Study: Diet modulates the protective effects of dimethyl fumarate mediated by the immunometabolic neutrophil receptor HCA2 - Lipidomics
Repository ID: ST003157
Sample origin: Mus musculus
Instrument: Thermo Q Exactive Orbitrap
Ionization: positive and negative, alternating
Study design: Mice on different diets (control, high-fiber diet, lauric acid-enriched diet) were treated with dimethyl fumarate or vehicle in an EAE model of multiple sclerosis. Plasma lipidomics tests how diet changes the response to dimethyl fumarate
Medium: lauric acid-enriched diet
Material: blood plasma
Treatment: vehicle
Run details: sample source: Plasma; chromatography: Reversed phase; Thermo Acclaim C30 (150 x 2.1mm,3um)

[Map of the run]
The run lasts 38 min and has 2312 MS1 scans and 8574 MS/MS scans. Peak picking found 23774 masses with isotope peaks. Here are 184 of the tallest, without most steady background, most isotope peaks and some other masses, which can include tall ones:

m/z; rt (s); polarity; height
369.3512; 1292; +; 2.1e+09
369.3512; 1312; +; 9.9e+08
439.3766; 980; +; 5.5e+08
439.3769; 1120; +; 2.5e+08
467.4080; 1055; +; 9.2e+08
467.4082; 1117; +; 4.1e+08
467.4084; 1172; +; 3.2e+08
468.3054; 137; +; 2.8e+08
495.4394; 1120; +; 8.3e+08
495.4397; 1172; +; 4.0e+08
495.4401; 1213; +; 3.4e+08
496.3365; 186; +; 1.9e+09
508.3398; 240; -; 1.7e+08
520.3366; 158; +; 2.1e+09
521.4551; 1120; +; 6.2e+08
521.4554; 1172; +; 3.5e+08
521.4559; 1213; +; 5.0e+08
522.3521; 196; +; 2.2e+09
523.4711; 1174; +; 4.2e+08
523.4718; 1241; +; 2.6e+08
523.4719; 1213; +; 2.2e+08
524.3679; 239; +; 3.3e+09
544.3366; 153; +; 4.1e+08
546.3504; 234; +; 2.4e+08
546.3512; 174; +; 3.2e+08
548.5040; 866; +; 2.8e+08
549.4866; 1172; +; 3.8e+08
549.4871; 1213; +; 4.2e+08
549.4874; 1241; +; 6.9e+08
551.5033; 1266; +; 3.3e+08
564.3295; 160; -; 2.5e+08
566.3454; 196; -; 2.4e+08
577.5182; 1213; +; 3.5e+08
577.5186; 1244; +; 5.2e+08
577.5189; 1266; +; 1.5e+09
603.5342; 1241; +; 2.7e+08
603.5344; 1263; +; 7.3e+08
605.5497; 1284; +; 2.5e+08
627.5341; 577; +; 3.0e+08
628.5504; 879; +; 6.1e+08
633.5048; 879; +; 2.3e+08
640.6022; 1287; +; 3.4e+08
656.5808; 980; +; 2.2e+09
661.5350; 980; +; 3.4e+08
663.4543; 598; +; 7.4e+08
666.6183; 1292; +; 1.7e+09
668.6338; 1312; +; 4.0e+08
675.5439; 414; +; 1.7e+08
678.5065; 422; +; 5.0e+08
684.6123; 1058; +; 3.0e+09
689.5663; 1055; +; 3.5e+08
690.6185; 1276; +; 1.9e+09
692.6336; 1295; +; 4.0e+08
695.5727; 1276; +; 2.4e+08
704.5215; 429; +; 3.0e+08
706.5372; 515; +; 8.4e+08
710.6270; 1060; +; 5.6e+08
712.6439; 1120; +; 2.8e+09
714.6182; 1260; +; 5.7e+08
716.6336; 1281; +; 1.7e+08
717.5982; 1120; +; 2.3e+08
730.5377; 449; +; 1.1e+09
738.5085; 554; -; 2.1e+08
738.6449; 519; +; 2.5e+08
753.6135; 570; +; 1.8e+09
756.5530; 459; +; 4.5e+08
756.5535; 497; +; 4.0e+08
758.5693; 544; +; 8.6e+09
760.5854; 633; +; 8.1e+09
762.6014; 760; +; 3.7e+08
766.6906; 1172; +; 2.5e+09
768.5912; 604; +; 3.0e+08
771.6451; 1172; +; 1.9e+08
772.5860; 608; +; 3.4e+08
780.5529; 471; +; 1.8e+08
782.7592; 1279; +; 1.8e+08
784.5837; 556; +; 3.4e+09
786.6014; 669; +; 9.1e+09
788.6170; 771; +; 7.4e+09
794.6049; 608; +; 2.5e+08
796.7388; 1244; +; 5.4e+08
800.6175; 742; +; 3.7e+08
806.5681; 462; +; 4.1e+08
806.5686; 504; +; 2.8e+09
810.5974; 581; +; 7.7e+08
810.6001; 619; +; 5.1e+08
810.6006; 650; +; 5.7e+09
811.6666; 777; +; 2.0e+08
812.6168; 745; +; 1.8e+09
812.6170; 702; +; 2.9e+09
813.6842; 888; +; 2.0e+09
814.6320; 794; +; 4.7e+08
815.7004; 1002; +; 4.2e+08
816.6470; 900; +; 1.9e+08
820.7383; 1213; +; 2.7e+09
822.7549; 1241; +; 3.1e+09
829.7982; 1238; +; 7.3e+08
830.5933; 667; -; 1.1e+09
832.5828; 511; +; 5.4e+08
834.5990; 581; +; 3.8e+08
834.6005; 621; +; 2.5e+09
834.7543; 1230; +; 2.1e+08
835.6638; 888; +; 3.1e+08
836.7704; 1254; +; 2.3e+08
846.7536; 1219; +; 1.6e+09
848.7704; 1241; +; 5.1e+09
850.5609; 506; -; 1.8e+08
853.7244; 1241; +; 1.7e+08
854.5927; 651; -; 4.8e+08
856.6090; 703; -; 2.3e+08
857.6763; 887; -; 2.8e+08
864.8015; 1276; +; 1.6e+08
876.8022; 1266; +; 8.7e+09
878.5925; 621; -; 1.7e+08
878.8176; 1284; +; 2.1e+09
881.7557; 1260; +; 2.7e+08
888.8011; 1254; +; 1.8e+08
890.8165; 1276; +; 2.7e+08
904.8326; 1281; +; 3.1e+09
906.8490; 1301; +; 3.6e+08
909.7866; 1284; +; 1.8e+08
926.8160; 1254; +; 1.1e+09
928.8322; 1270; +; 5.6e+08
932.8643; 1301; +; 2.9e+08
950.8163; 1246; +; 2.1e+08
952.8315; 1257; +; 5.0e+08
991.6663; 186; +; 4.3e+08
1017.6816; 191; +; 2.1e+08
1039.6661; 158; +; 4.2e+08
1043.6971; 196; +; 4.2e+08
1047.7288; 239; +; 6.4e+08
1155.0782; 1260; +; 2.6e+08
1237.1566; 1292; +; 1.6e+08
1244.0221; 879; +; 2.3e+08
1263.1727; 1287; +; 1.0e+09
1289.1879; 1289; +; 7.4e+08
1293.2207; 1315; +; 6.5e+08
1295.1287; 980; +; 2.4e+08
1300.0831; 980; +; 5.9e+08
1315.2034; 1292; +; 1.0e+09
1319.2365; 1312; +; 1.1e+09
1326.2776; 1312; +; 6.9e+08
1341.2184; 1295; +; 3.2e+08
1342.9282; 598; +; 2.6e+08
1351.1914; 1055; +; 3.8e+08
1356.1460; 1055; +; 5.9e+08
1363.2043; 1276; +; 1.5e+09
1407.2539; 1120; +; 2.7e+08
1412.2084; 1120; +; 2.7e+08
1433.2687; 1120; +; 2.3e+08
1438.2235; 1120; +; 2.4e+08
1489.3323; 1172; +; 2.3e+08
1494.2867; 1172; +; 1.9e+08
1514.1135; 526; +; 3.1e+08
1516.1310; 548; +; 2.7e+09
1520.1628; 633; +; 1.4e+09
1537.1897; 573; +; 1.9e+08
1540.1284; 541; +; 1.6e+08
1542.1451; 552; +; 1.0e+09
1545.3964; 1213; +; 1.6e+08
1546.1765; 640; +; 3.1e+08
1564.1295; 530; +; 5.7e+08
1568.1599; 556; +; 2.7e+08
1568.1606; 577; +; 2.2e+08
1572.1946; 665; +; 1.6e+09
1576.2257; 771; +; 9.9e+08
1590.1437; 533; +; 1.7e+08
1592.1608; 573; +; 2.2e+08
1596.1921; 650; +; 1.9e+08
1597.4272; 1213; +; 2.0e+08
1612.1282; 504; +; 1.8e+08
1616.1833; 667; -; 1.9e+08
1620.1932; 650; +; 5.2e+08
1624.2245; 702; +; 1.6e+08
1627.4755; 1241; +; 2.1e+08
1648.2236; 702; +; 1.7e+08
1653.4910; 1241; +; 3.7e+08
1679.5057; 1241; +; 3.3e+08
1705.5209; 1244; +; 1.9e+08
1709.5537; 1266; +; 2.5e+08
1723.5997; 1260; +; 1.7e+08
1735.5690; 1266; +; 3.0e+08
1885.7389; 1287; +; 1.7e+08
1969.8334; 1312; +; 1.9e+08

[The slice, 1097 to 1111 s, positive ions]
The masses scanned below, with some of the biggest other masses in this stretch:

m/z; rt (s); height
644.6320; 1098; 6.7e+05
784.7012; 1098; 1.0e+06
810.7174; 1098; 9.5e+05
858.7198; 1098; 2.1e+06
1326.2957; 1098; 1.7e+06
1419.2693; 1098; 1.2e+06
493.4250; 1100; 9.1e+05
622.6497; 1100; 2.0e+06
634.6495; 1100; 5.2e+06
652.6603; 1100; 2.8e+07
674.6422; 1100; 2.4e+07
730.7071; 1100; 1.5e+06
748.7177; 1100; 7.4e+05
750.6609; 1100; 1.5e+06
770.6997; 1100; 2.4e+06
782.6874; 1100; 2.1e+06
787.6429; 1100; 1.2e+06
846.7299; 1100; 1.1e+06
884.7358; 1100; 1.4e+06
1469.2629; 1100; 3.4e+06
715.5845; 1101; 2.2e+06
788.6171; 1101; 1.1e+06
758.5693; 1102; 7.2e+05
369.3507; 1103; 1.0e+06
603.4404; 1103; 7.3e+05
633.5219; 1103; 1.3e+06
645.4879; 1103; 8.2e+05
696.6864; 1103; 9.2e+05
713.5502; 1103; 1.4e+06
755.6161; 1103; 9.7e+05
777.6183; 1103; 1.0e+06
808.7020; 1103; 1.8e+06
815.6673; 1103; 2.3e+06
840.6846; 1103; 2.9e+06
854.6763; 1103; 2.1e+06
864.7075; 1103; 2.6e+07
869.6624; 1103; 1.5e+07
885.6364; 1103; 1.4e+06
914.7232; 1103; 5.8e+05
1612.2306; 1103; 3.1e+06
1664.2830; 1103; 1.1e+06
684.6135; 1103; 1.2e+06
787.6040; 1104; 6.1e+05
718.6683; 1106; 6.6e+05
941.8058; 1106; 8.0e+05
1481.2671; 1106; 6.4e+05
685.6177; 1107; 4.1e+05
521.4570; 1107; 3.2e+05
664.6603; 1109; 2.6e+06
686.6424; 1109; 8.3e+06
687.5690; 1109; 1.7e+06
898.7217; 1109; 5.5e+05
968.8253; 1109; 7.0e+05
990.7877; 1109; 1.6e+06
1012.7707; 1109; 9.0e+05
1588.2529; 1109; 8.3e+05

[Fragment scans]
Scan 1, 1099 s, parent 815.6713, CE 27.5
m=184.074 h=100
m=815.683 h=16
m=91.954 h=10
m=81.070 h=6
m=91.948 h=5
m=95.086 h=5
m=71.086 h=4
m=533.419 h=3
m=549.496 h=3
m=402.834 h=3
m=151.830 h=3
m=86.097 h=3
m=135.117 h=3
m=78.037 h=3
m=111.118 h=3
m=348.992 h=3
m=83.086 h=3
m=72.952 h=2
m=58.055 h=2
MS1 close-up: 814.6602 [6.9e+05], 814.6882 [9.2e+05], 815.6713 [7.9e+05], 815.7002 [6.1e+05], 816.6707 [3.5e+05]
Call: Low-mass fragments fit 95.086 C7H11+, 81.070 C6H9+.

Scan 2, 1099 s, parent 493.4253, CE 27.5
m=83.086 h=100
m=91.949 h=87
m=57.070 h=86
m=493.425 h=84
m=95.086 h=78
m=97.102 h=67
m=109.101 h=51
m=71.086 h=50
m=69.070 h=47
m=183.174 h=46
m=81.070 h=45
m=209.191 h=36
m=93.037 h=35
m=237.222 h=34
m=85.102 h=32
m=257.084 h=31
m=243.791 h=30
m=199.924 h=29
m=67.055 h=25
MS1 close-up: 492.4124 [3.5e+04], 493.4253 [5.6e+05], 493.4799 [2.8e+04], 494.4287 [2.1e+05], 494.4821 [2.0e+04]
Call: Fragments: 97.102 C7H13+, 95.086 C7H11+, 83.086 C6H11+, 57.070 C4H9+. Tentative composition C31H57O4+.

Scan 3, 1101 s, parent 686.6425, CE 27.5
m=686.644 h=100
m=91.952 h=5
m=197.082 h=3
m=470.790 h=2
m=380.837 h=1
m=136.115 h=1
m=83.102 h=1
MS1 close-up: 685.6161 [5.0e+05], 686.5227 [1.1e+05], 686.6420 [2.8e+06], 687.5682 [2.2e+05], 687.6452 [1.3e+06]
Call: Tentative composition C43H85NNaO3+. Another ion of the same compound would help confirm this.

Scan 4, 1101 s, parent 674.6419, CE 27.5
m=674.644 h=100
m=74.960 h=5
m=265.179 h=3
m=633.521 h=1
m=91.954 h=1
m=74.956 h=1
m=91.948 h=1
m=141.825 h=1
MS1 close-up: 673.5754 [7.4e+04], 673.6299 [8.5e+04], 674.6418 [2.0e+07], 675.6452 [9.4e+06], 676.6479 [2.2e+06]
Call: Likely inorganic or metal-containing ion. Confidence 0.80.

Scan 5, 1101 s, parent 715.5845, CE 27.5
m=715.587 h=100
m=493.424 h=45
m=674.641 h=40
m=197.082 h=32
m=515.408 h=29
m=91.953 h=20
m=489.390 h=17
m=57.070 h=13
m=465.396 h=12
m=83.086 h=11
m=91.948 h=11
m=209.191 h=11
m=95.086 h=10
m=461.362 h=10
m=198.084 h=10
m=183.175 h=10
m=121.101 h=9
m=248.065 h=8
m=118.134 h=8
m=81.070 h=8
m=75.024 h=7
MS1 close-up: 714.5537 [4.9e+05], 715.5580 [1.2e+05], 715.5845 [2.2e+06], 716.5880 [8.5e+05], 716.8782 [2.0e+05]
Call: Tentative composition C43H80NaO6+.

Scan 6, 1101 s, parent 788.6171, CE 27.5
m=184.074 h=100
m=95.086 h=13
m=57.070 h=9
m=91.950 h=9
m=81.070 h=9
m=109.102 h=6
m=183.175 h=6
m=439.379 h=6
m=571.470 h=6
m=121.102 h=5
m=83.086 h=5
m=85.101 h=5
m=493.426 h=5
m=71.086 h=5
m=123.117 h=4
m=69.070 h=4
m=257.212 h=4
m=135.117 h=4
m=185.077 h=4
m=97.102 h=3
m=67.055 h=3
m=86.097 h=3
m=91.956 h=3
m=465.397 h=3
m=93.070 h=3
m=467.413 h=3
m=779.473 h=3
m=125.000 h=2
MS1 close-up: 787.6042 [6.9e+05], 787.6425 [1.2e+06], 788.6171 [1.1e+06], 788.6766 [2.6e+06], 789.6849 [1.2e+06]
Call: Assigned ions: 184.074 C5H15NO4P+, 95.086 C7H11+, 81.070 C6H9+, 57.070 C4H9+. Likely the lipid PC 36:1 (C44H86NO8P, [M+H]+). Confidence 0.83. The spectrum may be mixed.

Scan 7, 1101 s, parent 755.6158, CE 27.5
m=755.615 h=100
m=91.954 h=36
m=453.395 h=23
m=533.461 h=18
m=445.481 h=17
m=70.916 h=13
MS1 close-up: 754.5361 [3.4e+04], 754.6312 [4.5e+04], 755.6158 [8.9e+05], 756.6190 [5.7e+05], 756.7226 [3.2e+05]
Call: The ion is C46H84NaO6+. Another ion of the same compound would help confirm this. Confidence 0.94.

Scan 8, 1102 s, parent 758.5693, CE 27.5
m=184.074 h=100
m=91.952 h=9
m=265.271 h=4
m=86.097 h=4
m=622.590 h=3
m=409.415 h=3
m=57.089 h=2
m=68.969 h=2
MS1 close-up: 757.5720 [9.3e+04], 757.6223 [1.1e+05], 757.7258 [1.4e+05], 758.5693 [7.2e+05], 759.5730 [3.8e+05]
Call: Level 3: PC 34:2 | C42H80NO8P | [M+H]+. Only the total of carbons and double bonds is known.

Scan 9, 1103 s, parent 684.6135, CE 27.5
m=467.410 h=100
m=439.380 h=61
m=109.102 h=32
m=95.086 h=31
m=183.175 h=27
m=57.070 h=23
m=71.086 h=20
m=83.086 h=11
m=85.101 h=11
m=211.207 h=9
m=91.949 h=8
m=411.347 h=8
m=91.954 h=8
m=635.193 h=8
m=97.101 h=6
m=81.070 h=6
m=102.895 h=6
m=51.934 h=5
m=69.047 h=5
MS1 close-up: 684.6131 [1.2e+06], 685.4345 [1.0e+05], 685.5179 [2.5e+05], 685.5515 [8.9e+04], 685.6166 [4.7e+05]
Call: Assigned ions: 467.410 C29H55O4+, 439.380 C27H51O4+, 109.102 C8H13+, 95.086 C7H11+. [M+NH4]+ of TG 38:0, C41H78O6 (rule-based lipid annotation). Sum composition; the individual chains are not resolved.

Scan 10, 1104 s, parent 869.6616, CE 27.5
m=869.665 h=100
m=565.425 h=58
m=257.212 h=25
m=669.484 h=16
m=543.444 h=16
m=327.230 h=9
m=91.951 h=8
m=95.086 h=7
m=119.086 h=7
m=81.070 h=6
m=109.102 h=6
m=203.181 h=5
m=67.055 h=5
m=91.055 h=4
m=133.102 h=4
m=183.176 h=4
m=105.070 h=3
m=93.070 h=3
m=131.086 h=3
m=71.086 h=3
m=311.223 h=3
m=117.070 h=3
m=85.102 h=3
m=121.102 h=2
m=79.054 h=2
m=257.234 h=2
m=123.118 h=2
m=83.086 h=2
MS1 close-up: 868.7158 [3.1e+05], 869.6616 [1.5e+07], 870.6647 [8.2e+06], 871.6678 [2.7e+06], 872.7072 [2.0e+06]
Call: Tentative composition C55H90NaO6+.

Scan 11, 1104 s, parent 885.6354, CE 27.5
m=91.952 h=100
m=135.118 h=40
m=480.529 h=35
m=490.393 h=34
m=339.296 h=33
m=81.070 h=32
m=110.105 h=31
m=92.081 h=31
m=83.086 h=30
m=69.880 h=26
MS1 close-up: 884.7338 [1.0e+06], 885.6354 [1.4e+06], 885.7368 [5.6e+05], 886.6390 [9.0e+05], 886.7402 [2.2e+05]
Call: Appears at about the same time as scan 10, and the two masses fit one molecule, C55H90O6, as [M+Na]+ there and [M+K]+ here. That would make the ion C55H90KO6+.

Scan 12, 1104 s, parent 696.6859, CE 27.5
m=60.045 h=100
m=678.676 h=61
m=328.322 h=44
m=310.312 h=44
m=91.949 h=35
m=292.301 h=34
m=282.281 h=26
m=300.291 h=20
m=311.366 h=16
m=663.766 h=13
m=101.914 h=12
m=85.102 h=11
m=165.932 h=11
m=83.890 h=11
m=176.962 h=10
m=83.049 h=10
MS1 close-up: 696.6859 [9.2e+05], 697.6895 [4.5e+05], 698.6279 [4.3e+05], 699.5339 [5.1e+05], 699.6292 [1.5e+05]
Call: Peaks explained: 678.676 C44H88NO3+, 328.322 C20H42NO2+, 60.045 C2H6NO+. Lipid Cer 44:0;O3 (C44H89NO4, [M+H]+); chains and positions are not fixed. Confidence 1.00.

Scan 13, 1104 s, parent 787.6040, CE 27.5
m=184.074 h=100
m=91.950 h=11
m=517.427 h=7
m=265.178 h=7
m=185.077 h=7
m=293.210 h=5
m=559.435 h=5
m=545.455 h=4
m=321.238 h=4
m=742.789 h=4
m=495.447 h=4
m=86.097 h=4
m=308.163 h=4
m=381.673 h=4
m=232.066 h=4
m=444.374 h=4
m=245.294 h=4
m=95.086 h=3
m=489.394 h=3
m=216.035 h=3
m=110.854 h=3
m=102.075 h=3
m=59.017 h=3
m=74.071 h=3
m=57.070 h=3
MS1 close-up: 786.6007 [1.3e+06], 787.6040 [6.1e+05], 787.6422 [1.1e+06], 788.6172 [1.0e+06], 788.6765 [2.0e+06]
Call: The ion is C44H85NO8P+. What was isolated is the M+1 isotope of that ion. Confidence 0.96. The spectrum may be mixed.

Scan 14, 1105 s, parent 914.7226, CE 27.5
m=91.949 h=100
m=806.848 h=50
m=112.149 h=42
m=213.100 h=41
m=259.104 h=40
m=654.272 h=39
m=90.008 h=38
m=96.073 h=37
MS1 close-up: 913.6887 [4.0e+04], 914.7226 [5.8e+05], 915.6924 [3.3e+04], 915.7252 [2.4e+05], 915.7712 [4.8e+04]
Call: Tentative composition C59H96NO6+. A better scan would help confirm this. Much of the strong signal is not assigned to this ion.

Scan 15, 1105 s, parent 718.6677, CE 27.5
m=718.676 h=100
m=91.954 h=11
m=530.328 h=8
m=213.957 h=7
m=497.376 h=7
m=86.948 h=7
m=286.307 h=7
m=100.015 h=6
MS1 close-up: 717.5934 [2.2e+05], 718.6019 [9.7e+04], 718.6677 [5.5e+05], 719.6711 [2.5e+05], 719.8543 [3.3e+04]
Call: Comes out with scan 12, and together they fit one molecule, C44H89NO4, as [M+H]+ there and [M+Na]+ here. The ion is then C44H89NNaO4+.

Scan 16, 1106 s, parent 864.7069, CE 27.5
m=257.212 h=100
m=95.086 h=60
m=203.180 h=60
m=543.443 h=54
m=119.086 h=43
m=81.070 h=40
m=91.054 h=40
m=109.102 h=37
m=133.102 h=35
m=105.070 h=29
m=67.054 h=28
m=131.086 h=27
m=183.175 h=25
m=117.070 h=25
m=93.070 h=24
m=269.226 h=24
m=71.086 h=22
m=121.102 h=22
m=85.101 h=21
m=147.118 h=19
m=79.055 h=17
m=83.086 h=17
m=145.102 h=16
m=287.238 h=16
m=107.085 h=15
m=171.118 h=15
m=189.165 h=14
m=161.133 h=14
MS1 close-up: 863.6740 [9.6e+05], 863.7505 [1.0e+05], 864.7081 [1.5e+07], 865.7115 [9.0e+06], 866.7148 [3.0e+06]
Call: Appears at about the same time as scan 10, and the two masses fit one molecule, C55H90O6, as [M+Na]+ there and [M+NH4]+ here. That would make the ion C55H94NO6+.

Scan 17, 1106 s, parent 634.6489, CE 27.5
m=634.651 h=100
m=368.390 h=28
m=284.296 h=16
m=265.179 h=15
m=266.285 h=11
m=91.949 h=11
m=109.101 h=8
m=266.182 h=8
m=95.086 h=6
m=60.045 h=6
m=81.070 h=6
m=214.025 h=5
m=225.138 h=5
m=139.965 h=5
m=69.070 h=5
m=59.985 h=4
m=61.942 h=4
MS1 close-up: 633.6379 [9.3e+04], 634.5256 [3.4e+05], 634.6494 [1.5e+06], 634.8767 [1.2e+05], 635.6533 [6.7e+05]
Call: Fragment formulas: 368.390 C24H50NO+, 284.296 C18H38NO+, 266.285 C18H36N+. Likely the lipid Cer 42:0;O2 (C42H85NO3, [M+H-H2O]+). Confidence 0.71.

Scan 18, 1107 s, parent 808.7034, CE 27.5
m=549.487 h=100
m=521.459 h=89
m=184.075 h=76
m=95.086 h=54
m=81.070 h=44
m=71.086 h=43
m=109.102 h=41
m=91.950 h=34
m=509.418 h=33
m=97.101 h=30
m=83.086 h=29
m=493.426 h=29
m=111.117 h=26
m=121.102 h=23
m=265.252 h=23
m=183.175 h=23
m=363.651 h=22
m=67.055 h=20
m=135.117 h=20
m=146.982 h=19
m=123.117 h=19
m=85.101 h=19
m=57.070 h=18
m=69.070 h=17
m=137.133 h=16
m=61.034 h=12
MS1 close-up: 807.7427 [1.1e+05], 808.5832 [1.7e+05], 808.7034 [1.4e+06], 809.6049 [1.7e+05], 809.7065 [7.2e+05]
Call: Low-mass fragments fit 109.102 C8H13+, 97.101 C7H13+, 95.086 C7H11+, 81.070 C6H9+, 71.086 C5H11+.

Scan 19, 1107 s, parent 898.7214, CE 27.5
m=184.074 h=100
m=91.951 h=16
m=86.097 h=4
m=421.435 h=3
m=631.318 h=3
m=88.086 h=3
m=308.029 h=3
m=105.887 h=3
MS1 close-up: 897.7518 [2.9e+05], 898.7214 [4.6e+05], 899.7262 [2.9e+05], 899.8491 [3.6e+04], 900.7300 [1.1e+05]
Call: Assigned ions: 184.074 C5H15NO4P+, 86.097 C5H12N+. Level 3: PC 44:2 | C52H100NO8P | [M+H]+.

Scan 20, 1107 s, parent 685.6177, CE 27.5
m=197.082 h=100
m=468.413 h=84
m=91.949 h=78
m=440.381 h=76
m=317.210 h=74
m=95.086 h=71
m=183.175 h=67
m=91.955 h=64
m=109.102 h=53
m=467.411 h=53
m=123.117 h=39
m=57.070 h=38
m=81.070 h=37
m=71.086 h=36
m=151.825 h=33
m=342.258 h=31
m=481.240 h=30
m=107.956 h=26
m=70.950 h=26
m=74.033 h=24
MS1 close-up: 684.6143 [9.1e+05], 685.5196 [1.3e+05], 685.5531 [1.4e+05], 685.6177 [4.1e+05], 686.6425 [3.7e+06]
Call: Tentative composition C41H82NO6+.

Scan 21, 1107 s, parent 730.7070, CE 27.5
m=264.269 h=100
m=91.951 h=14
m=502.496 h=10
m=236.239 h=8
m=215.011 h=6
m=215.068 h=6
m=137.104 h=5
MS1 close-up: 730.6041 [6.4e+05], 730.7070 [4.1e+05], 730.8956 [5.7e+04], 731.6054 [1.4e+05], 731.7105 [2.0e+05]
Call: Peaks explained: 502.496 C34H64NO+, 264.269 C18H34N+, 236.239 C16H30N+. Tentative composition C48H92NO3+. Confidence 0.72. The spectrum may be mixed.

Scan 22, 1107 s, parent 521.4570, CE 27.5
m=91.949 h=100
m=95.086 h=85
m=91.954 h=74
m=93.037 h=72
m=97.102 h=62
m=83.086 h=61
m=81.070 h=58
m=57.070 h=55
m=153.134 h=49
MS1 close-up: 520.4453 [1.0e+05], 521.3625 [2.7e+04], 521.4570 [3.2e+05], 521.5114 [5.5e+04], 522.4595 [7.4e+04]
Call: Fragments: 97.102 C7H13+, 95.086 C7H11+, 83.086 C6H11+, 81.070 C6H9+. Tentative composition C33H61O4+. Confidence 0.81.

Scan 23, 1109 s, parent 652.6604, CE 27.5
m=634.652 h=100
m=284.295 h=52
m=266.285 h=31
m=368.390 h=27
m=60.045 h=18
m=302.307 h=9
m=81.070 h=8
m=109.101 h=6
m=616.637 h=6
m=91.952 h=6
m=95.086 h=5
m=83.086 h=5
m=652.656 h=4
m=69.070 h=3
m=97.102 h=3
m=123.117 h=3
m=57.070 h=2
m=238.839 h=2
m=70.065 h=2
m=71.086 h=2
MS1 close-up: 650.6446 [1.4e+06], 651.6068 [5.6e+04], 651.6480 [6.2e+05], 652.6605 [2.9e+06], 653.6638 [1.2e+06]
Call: Appears at about the same time as scan 17, and together they fit one molecule, C42H85NO3, as [M+H-H2O]+ there and [M+H]+ here. That would make the ion C42H86NO3+.

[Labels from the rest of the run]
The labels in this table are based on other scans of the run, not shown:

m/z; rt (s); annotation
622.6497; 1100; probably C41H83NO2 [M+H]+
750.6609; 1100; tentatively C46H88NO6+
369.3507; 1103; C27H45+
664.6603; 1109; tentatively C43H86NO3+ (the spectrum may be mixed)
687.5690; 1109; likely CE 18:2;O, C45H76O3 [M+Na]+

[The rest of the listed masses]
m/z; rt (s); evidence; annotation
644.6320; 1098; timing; probably [M+Na]+ of the molecule that gives 622.6497 (C41H83NO2)
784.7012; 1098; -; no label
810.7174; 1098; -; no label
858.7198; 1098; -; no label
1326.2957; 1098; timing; probably [2M+Na]+ of the molecule that gives 634.6495 (likely Cer 42:0;O2)
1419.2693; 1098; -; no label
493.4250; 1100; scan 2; tentatively C31H57O4+
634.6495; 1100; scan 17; likely Cer 42:0;O2, C42H85NO3 [M+H-H2O]+
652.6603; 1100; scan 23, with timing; probably [M+H]+ of the molecule that gives 634.6495 (likely Cer 42:0;O2)
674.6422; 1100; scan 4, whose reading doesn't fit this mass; no label
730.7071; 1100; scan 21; tentatively C48H92NO3+ (the spectrum may be mixed)
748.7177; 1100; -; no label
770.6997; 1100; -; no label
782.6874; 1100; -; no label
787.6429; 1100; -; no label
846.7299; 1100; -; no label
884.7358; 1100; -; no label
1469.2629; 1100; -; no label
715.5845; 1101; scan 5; tentatively C43H80NaO6+
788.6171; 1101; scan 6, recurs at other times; likely PC 36:1, C44H86NO8P [M+H]+ (the spectrum may be mixed) (perhaps background, or a peak's tail)
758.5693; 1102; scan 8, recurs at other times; PC 34:2, C42H80NO8P [M+H]+ (perhaps background, or a peak's tail)
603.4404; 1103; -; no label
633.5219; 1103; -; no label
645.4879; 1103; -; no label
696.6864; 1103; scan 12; Cer 44:0;O3, C44H89NO4 [M+H]+
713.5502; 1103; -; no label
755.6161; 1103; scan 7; probably C46H84NaO6+
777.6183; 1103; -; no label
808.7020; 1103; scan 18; no label
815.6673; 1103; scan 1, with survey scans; probably an isotope peak of 812.6552
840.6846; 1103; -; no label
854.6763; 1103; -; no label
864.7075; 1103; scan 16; probably C55H90O6 [M+NH4]+
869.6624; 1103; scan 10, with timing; probably [M+Na]+ of the molecule that gives 864.7075 (C55H90O6)
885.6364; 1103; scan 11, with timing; probably [M+K]+ of the molecule that gives 864.7075 (C55H90O6)
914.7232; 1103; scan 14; tentatively C59H96NO6+ (the spectrum may be mixed)
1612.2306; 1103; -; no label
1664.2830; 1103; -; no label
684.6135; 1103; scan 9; TG 38:0, C41H78O6 [M+NH4]+
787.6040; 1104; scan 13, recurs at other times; perhaps an isotope peak of C44H85NO8P+ (perhaps background, or a peak's tail)
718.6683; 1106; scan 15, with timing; probably [M+Na]+ of the molecule that gives 696.6864 (Cer 44:0;O3)
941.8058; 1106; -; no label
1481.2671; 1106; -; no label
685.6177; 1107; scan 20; perhaps an isotope peak of C41H82NO6+
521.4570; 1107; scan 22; tentatively C33H61O4+
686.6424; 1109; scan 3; tentatively C43H85NNaO3+
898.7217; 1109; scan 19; PC 44:2, C52H100NO8P [M+H]+
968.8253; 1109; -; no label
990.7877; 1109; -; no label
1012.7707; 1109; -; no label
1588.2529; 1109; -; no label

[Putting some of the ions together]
- At 1100 s, 3 masses probably come from one molecule, likely Cer 42:0;O2 (C42H85NO3): 634.6495 [M+H-H2O]+, 652.6603 [M+H]+ and 1326.2957 [2M+Na]+.
- At 1100 s, 2 masses probably come from one molecule, C41H83NO2: 622.6497 [M+H]+ and 644.6320 [M+Na]+.
- At 1103 s, 2 masses probably come from one molecule, Cer 44:0;O3 (C44H89NO4): 696.6864 [M+H]+ and 718.6683 [M+Na]+.
- At 1103 s, 3 masses probably come from one molecule, C55H90O6: 864.7075 [M+NH4]+, 869.6624 [M+Na]+ and 885.6364 [M+K]+.